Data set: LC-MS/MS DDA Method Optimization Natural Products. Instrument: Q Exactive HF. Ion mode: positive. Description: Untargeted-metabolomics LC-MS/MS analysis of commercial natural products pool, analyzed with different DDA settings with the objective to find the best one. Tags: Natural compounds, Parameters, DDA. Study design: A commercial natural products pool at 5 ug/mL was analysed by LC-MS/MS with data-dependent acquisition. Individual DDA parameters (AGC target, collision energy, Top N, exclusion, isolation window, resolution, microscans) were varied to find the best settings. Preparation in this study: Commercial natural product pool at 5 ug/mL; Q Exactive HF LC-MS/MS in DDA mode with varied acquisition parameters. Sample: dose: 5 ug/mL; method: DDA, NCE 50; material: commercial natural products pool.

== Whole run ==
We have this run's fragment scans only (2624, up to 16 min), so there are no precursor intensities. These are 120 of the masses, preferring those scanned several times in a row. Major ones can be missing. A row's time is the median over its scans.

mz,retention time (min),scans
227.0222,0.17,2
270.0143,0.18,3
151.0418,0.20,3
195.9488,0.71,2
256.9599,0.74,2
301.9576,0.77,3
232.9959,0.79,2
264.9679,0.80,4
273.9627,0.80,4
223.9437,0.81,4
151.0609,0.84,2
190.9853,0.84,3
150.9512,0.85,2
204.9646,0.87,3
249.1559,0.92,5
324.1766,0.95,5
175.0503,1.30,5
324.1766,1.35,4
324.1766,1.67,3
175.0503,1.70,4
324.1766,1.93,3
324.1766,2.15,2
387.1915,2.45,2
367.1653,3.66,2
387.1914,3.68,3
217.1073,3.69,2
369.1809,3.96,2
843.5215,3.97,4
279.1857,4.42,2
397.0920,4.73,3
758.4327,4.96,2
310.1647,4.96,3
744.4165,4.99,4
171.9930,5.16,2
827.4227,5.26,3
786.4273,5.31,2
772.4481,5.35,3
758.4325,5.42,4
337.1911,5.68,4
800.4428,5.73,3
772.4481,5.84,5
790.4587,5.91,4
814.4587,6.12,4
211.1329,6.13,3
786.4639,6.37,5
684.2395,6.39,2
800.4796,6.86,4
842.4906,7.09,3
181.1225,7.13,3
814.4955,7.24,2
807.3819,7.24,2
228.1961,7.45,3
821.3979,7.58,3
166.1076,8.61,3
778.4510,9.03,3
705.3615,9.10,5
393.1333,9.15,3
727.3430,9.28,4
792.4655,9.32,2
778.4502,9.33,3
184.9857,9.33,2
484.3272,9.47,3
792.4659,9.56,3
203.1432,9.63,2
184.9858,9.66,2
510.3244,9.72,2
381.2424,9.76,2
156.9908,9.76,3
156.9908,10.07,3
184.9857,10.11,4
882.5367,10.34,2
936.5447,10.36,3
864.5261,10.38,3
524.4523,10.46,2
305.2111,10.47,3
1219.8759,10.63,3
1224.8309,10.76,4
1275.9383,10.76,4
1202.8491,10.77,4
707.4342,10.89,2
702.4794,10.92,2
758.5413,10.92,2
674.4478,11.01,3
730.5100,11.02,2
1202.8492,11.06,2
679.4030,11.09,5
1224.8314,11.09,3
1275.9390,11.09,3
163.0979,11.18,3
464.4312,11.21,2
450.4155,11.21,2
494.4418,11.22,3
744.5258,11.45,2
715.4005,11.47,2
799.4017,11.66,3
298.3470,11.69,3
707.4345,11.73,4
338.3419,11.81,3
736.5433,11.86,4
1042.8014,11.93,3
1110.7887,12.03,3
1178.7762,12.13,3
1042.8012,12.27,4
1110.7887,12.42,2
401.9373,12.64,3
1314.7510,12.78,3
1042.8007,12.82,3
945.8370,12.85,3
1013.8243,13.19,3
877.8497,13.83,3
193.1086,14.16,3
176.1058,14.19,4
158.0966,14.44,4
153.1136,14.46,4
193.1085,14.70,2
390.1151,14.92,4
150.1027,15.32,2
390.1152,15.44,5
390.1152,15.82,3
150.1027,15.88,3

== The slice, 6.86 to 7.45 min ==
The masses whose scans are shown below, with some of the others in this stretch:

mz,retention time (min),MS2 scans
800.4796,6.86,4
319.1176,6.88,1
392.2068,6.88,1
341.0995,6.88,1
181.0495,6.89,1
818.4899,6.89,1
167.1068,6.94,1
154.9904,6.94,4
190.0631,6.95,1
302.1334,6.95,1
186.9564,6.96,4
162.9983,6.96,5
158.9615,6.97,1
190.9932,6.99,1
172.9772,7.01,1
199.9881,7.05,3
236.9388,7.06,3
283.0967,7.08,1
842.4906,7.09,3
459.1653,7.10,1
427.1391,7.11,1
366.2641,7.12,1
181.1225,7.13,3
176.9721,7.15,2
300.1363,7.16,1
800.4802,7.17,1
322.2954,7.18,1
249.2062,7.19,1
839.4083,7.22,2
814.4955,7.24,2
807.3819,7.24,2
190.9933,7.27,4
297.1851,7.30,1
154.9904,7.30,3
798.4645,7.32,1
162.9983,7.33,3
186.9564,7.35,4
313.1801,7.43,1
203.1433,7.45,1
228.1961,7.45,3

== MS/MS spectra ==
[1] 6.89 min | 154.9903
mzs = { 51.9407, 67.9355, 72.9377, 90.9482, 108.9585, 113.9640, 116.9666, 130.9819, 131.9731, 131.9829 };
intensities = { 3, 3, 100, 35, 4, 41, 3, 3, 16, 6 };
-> Reads as inorganic or metal-containing ion.

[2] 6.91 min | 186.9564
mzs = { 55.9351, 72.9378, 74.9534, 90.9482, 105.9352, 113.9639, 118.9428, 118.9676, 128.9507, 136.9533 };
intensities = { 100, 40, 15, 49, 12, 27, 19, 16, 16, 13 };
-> Reads as inorganic or metal-containing ion.

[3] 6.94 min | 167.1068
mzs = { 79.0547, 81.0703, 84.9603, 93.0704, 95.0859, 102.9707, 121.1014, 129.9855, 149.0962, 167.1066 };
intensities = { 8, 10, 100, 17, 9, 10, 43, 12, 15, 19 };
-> Neutral losses: H2O to 149.0962, CH2O2 to 121.1014. Assigned product ions: 149.0962 C10H13O+, 121.1014 C9H13+, 95.0859 C7H11+, 93.0704 C7H9+, 81.0703 C6H9+, 79.0547 C6H7+. Ion formula C10H15O2+; adduct and structure open. Some main peaks are unassigned, so the spectrum may be mixed.

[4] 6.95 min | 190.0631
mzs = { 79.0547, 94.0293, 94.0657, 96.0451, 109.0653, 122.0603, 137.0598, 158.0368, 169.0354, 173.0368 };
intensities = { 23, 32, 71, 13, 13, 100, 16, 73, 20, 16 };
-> Assigned product ions: 158.0368 C7H9ClNO+, 122.0603 C7H8NO+, 94.0657 C6H8N+, 94.0293 C5H4NO+. Ion formula C8H13ClNO2+; adduct and structure open.

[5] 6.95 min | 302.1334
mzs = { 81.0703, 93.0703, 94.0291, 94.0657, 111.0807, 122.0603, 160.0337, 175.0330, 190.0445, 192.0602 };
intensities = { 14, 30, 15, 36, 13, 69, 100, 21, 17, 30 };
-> Low-mass fragments fit 122.0603 C7H8NO+, 94.0657 C6H8N+, 94.0291 C5H4NO+, 93.0703 C7H9+, 81.0703 C6H9+.

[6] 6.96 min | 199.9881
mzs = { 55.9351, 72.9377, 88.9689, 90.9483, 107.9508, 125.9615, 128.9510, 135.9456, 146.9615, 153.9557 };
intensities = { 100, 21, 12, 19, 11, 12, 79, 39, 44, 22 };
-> Reads as inorganic or metal-containing ion.

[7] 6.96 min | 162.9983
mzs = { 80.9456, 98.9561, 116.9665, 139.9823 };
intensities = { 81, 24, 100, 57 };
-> Reads as inorganic or metal-containing ion.

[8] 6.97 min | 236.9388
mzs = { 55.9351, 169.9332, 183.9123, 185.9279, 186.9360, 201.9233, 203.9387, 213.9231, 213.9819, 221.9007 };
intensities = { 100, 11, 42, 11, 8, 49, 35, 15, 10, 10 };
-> Reads as inorganic or metal-containing ion.

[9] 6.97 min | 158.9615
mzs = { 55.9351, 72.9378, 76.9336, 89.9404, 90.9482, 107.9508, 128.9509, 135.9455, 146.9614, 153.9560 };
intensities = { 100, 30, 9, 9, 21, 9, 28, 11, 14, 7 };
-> Reads as salt cluster ion.

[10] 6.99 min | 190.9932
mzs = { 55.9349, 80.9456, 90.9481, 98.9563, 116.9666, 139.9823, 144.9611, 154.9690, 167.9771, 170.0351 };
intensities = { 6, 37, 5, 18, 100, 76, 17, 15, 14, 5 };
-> Reads as inorganic or metal-containing ion.

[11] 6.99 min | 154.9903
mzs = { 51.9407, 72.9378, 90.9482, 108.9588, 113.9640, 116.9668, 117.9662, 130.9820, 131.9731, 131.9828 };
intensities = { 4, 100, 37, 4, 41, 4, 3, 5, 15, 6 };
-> Reads as inorganic or metal-containing ion.

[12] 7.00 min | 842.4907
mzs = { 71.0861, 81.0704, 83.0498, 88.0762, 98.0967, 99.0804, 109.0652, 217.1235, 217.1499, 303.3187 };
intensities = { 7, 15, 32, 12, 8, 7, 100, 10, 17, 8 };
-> Peaks explained: 109.0652 C7H9O+, 83.0498 C5H7O+, 81.0704 C6H9+. Tentatively CCC(=O)OC1CC(=O)OC(C)CC=CC=CC(O)C(C)CC(CC=O)C(OC2OC(C)C(OC3CC(C)(O)C(OC(=O)CC(C)C)C(C)O3)C(N(C)C)C2O)C1OC or a related isomer (C43H71NO15, [M+H]+). Likely class: Carboxylic acids and derivatives.
Candidates for C43H71NO15 [M+H]+, with the chance of each:
  26% CCC(=O)OC1CC(=O)OC(C)CC=CC=CC(O)C(C)CC(CC=O)C(OC2OC(C)C(OC3CC(C)(O)C(OC(=O)CC(C)C)C(C)O3)C(N(C)C)C2O)C1OC
  19% CCCCCC(=O)OC1C(C)OC(OC2C(C)OC(OC3C(CC=O)CC(C)C(O)C=CC=CCC(C)OC(=O)CC(OC(C)=O)C3OC)C(O)C2N(C)C)CC1(C)O
  6% COC1C(OC(C)=O)CC(=O)OC(C)CC=CC=CC(O)C(C)CC(CC=O)C1OC1OC(C)C(OC2CC(C)(O)C(OC(=O)CCC(C)C)C(C)O2)C(N(C)C)C1O
  4% CCC(=O)OC1CC(=O)OC(C)CC(O)C=CC=CC(C)CC(CC=O)C(OC2OC(C)C(OC3CC(C)(O)C(OC(=O)CC(C)C)C(C)O3)C(N(C)C)C2O)C1OC
  45% something else

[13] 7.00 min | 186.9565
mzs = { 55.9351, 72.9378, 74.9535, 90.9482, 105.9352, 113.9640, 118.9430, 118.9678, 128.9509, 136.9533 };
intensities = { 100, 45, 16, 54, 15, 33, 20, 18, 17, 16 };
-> Reads as inorganic or metal-containing ion.

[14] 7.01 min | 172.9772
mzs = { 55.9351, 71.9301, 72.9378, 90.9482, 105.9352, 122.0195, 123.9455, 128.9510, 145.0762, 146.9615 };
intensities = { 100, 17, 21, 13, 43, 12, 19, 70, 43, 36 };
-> Reads as inorganic or metal-containing ion.

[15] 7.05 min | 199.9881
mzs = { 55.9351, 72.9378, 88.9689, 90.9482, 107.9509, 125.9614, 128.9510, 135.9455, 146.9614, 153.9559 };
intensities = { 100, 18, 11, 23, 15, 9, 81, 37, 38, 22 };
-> Reads as inorganic or metal-containing ion.

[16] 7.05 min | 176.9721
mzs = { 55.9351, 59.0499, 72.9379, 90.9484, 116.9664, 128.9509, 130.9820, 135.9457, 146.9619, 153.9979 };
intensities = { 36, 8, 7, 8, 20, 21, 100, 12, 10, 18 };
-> Reads as inorganic or metal-containing ion.

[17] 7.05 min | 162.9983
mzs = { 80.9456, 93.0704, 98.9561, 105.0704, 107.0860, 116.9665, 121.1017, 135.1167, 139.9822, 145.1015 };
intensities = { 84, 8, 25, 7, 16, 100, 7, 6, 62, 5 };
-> Reads as inorganic or metal-containing ion.

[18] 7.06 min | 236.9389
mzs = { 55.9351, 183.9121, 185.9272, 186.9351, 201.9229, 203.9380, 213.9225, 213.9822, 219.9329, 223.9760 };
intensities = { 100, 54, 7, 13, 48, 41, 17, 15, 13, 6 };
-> Reads as inorganic or metal-containing ion.

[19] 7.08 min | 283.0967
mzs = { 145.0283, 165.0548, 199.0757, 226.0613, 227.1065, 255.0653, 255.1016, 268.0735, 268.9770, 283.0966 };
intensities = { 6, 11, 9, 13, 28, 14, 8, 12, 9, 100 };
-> Peaks explained: 255.0653 C15H11O4+, 227.1065 C15H15O2+, 199.0757 C13H11O2+, 165.0548 C9H9O3+. C17H15O4+; most likely C17H14O4 as [M+H]+. No structure assigned. Likely class: Isoflavonoids.
Candidates for C17H14O4 [M+H]+, with the chance of each:
  18% CCc1cc2c(=O)c(-c3ccc(O)cc3)coc2cc1O (in silico)
  3% 7-ethyl-5-hydroxy-3-(4-hydroxyphenyl)chromen-4-one, CCc1cc(O)c2c(=O)c(-c3ccc(O)cc3)coc2c1
  79% something else

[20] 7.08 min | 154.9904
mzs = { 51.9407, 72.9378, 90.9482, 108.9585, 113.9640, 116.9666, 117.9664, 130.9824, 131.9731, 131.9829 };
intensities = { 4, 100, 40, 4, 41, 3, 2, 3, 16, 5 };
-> Reads as inorganic or metal-containing ion.

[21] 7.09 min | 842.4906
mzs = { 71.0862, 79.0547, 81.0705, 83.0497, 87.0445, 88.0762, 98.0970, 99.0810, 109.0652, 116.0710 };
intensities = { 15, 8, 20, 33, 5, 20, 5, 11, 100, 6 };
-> Tentatively CCCCCC(=O)OC1C(C)OC(OC2C(C)OC(OC3C(CC=O)CC(C)C(O)C=CC=CCC(C)OC(=O)CC(OC(C)=O)C3OC)C(O)C2N(C)C)CC1(C)O or a related isomer (C43H71NO15, [M+H]+). Likely class: Carboxylic acids and derivatives.
Candidates for C43H71NO15 [M+H]+, with the chance of each:
  16% CCCCCC(=O)OC1C(C)OC(OC2C(C)OC(OC3C(CC=O)CC(C)C(O)C=CC=CCC(C)OC(=O)CC(OC(C)=O)C3OC)C(O)C2N(C)C)CC1(C)O
  10% COC1C(OC(C)=O)CC(=O)OC(C)CC=CC=CC(O)C(C)CC(CC=O)C1OC1OC(C)C(OC2CC(C)(O)C(OC(=O)CCC(C)C)C(C)O2)C(N(C)C)C1O
  3% CCC(=O)OC1CC(=O)OC(C)CC=CC=CC(O)C(C)CC(CC=O)C(OC2OC(C)C(OC3CC(C)(O)C(OC(=O)CC(C)C)C(C)O3)C(N(C)C)C2O)C1OC
  71% something else

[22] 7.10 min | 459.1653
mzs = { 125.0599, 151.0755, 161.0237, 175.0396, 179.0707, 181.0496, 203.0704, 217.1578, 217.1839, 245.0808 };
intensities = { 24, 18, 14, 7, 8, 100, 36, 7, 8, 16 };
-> Fragments: 203.0704 C12H11O3+, 181.0496 C9H9O4+, 125.0599 C7H9O2+. Tentative composition C24H27O9+.

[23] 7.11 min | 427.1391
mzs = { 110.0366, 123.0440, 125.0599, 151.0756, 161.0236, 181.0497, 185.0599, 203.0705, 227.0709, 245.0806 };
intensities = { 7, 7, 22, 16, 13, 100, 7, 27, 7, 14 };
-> Assigned product ions: 203.0705 C12H11O3+, 181.0497 C9H9O4+, 125.0599 C7H9O2+. C23H23O8+; most likely C23H22O8 as [M+H]+. No structure assigned.
Candidates for C23H22O8 [M+H]+, with the chance of each:
  17% COc1cc2c(cc1OC)C1(O)C(=O)c3ccc4c(c3OC1C(O)O2)C=CC(C)(C)O4
  8% COc1cc2c(cc1OC)C(=O)C(Oc1c(C(=O)O)ccc3c1C=CC(C)(C)O3)CO2
  7% C=C(C)C1Cc2c(ccc3c2OC2C(O)Oc4cc(OC)c(OC)cc4C2(O)C3=O)O1
  68% something else

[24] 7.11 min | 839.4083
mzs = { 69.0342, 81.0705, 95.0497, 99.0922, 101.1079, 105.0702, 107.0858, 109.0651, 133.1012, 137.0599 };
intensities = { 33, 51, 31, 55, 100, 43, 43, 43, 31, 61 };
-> Fragments: 137.0599 C8H9O2+, 101.1079 C5H13N2+, 99.0922 C5H11N2+, 81.0705 C6H9+. C43H59N4O13+; most likely C43H58N4O13 as [M+H]+. No structure assigned. Likely class: Naphthofurans.
Candidates for C43H58N4O13 [M+H]+, with the chance of each:
  15% COC1C=COC2(C)Oc3c(C)c(O)c4c(O)c(c(C=NN5CCN(C)CC5)c(O)c4c3C2=O)NC(=O)C(C)=CC=CC(C)(O)C(O)C(C)C(O)C(C)C(OC(C)=O)C1C
  8% COC1C=COC2(C)Oc3c(C)c(O)c4c(O)c(c(C=NN5CCN(C)CC5)c(O)c4c3C2=O)NC(=O)C(C)=CC=CC(CO)C(O)C(C)C(O)C(C)C(OC(C)=O)C1C
  5% COC1C=COC2(C)Oc3c(C)c(O)c4c(O)c(c(C=NN5CCN(C)CC5)c(O)c4c3C2=O)NC(=O)C(C)=CC2OC2C(C)C(O)C(C)C(O)C(C)C(OC(C)=O)C1C
  72% something else

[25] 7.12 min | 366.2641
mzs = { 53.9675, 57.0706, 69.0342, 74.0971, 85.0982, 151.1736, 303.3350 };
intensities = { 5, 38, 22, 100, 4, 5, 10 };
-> Fragments: 74.0971 C4H12N+, 69.0342 C4H5O+, 57.0706 C4H9+. Ion formula C21H36NO4+; adduct and structure open.

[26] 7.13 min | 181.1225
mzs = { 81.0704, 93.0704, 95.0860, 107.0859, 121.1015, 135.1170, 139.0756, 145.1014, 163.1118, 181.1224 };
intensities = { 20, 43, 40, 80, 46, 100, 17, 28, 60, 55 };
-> The precursor loses CH2O2 (formic acid (or H2O + CO)) to 135.1170, C3H6O2 (methyl acetate or propionic acid) to 107.0859. Neutral formula C11H16O2 ([M+H]+); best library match Dihydroactinidiolide, SMILES C1=C2C(C)(C)CCCC2(C)OC1=O. Compound class: Organoheterocyclic compounds / Benzofurans.

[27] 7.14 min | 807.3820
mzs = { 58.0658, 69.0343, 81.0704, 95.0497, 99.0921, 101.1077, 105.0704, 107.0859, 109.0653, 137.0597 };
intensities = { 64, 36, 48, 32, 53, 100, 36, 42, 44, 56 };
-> Assigned product ions: 137.0597 C8H9O2+, 101.1077 C5H13N2+, 99.0921 C5H11N2+, 58.0658 C3H8N+. Ion formula C42H55N4O12+; adduct and structure open. Likely class: Naphthofurans.

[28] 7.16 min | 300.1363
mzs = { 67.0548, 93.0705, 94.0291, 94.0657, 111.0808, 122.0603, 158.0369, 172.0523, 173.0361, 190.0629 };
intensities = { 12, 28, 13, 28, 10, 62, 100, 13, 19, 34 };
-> Candidate ion formulas, none certain: C14H23NO4P+, score 0.56. Assuming C14H23NO4P+: fragment formulas: 190.0629 C7H13NO3P+, 122.0603 C7H8NO+.

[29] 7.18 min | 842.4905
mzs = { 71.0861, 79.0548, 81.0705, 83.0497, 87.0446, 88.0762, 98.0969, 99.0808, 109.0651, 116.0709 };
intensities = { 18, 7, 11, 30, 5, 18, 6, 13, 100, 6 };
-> Assigned product ions: 109.0651 C7H9O+, 88.0762 C4H10NO+, 83.0497 C5H7O+, 71.0861 C5H11+. Tentatively CCCCCC(=O)OC1C(C)OC(OC2C(C)OC(OC3C(CC=O)CC(C)C(O)C=CC=CCC(C)OC(=O)CC(OC(C)=O)C3OC)C(O)C2N(C)C)CC1(C)O or a related isomer (C43H71NO15, [M+H]+). Likely class: Carboxylic acids and derivatives.
Candidates for C43H71NO15 [M+H]+, with the chance of each:
  16% CCCCCC(=O)OC1C(C)OC(OC2C(C)OC(OC3C(CC=O)CC(C)C(O)C=CC=CCC(C)OC(=O)CC(OC(C)=O)C3OC)C(O)C2N(C)C)CC1(C)O
  10% COC1C(OC(C)=O)CC(=O)OC(C)CC=CC=CC(O)C(C)CC(CC=O)C1OC1OC(C)C(OC2CC(C)(O)C(OC(=O)CCC(C)C)C(C)O2)C(N(C)C)C1O
  3% CCC(=O)OC1CC(=O)OC(C)CC=CC=CC(O)C(C)CC(CC=O)C(OC2OC(C)C(OC3CC(C)(O)C(OC(=O)CC(C)C)C(C)O3)C(N(C)C)C2O)C1OC
  71% something else

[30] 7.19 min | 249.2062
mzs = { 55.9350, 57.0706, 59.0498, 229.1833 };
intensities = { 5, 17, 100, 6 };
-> Assigned ions: 59.0498 C3H7O+, 57.0706 C4H9+. C13H29O4+; most likely C13H28O4 as [M+H]+. No structure assigned. Likely class: Organooxygen compounds.
Candidates for C13H28O4 [M+H]+, with the chance of each:
  13% Tri(propylene glycol) butyl ether, CCCCOCC(C)OCC(C)OCC(C)O
  7% Tripropylene glycol butyl ether, CCCCOC(CC)OC(C)COC(O)CC
  5% 1-[1-(2-butoxypropoxy)propan-2-yloxy]propan-2-ol, CCCCOC(C)COCC(C)OCC(C)O
  75% something else

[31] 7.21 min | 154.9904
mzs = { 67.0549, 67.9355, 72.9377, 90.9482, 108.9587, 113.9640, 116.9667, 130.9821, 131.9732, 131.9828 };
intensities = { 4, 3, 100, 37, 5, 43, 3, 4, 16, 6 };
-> Reads as inorganic or metal-containing ion.

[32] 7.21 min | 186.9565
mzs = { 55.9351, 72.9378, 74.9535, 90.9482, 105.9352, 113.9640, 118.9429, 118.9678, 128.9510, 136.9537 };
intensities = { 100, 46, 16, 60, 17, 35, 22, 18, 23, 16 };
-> Reads as inorganic or metal-containing ion.

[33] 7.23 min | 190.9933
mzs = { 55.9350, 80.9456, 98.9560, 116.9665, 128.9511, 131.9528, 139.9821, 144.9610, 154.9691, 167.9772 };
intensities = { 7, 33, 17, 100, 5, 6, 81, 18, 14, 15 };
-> Reads as inorganic or metal-containing ion.

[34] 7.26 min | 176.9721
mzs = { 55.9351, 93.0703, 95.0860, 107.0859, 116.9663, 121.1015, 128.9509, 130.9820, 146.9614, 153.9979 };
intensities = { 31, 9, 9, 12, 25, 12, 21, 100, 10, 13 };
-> Reads as inorganic or metal-containing ion.

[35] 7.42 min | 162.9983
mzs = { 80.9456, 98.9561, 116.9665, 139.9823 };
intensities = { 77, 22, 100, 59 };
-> Reads as inorganic or metal-containing ion.

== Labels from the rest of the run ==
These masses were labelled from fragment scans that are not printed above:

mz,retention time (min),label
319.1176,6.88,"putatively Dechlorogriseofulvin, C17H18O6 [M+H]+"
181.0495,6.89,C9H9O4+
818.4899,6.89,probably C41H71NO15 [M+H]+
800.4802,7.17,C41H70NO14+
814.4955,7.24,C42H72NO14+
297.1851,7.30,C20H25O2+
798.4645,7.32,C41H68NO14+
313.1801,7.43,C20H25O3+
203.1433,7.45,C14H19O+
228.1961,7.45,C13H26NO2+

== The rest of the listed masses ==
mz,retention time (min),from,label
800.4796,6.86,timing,probably [M+H-H2O]+ of the molecule that gives 818.4899 (C41H71NO15)
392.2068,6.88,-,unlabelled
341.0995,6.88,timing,probably [M+Na]+ of the molecule that gives 319.1176 (putatively Dechlorogriseofulvin)
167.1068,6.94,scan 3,probably C10H15O2+ (the spectrum may be mixed)
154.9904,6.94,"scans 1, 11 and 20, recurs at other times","probably an inorganic or metal-containing ion (perhaps background, or a peak's tail)"
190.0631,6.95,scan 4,C8H13ClNO2+
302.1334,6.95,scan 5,unlabelled
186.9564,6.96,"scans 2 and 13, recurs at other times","probably an inorganic or metal-containing ion (perhaps background, or a peak's tail)"
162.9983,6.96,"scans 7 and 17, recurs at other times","probably an inorganic or metal-containing ion (perhaps background, or a peak's tail)"
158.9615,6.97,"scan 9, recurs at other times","probably a salt cluster ion (perhaps background, or a peak's tail)"
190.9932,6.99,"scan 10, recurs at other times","probably an inorganic or metal-containing ion (perhaps background, or a peak's tail)"
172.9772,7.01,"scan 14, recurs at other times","probably an inorganic or metal-containing ion (perhaps background, or a peak's tail)"
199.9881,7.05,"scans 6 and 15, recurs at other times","probably an inorganic or metal-containing ion (perhaps background, or a peak's tail)"
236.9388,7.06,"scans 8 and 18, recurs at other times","probably an inorganic or metal-containing ion (perhaps background, or a peak's tail)"
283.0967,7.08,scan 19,probably C17H14O4 [M+H]+
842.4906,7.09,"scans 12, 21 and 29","tentatively CCC(=O)OC1CC(=O)OC(C)CC=CC=CC(O)C(C)CC(CC=O)C(OC2OC(C)C(OC3CC(C)(O)C(OC(=O)CC(C)C)C(C)O3)C(N(C)C)C2O)C1OC or an isomer, C43H71NO15 [M+H]+"
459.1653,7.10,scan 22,tentatively C24H27O9+
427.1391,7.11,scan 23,probably C23H22O8 [M+H]+
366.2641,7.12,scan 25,C21H36NO4+
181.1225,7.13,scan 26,"putatively Dihydroactinidiolide, C11H16O2 [M+H]+"
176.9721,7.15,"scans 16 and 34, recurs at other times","probably an inorganic or metal-containing ion (perhaps background, or a peak's tail)"
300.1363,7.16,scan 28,unlabelled
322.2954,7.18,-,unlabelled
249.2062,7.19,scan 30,probably C13H28O4 [M+H]+
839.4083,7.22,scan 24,probably C43H58N4O13 [M+H]+
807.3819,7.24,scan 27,C42H55N4O12+
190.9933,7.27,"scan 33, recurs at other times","probably an inorganic or metal-containing ion (perhaps background, or a peak's tail)"
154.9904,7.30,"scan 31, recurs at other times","probably an inorganic or metal-containing ion (perhaps background, or a peak's tail)"
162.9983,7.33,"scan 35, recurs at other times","probably an inorganic or metal-containing ion (perhaps background, or a peak's tail)"
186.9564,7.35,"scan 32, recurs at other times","probably an inorganic or metal-containing ion (perhaps background, or a peak's tail)"

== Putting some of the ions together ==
- At 6.88 min, 2 masses probably come from one molecule, putatively Dechlorogriseofulvin (C17H18O6): 319.1176 [M+H]+ and 341.0995 [M+Na]+.
- At 6.89 min, 2 masses probably come from one molecule, C41H71NO15: 818.4899 [M+H]+ and 800.4796 [M+H-H2O]+.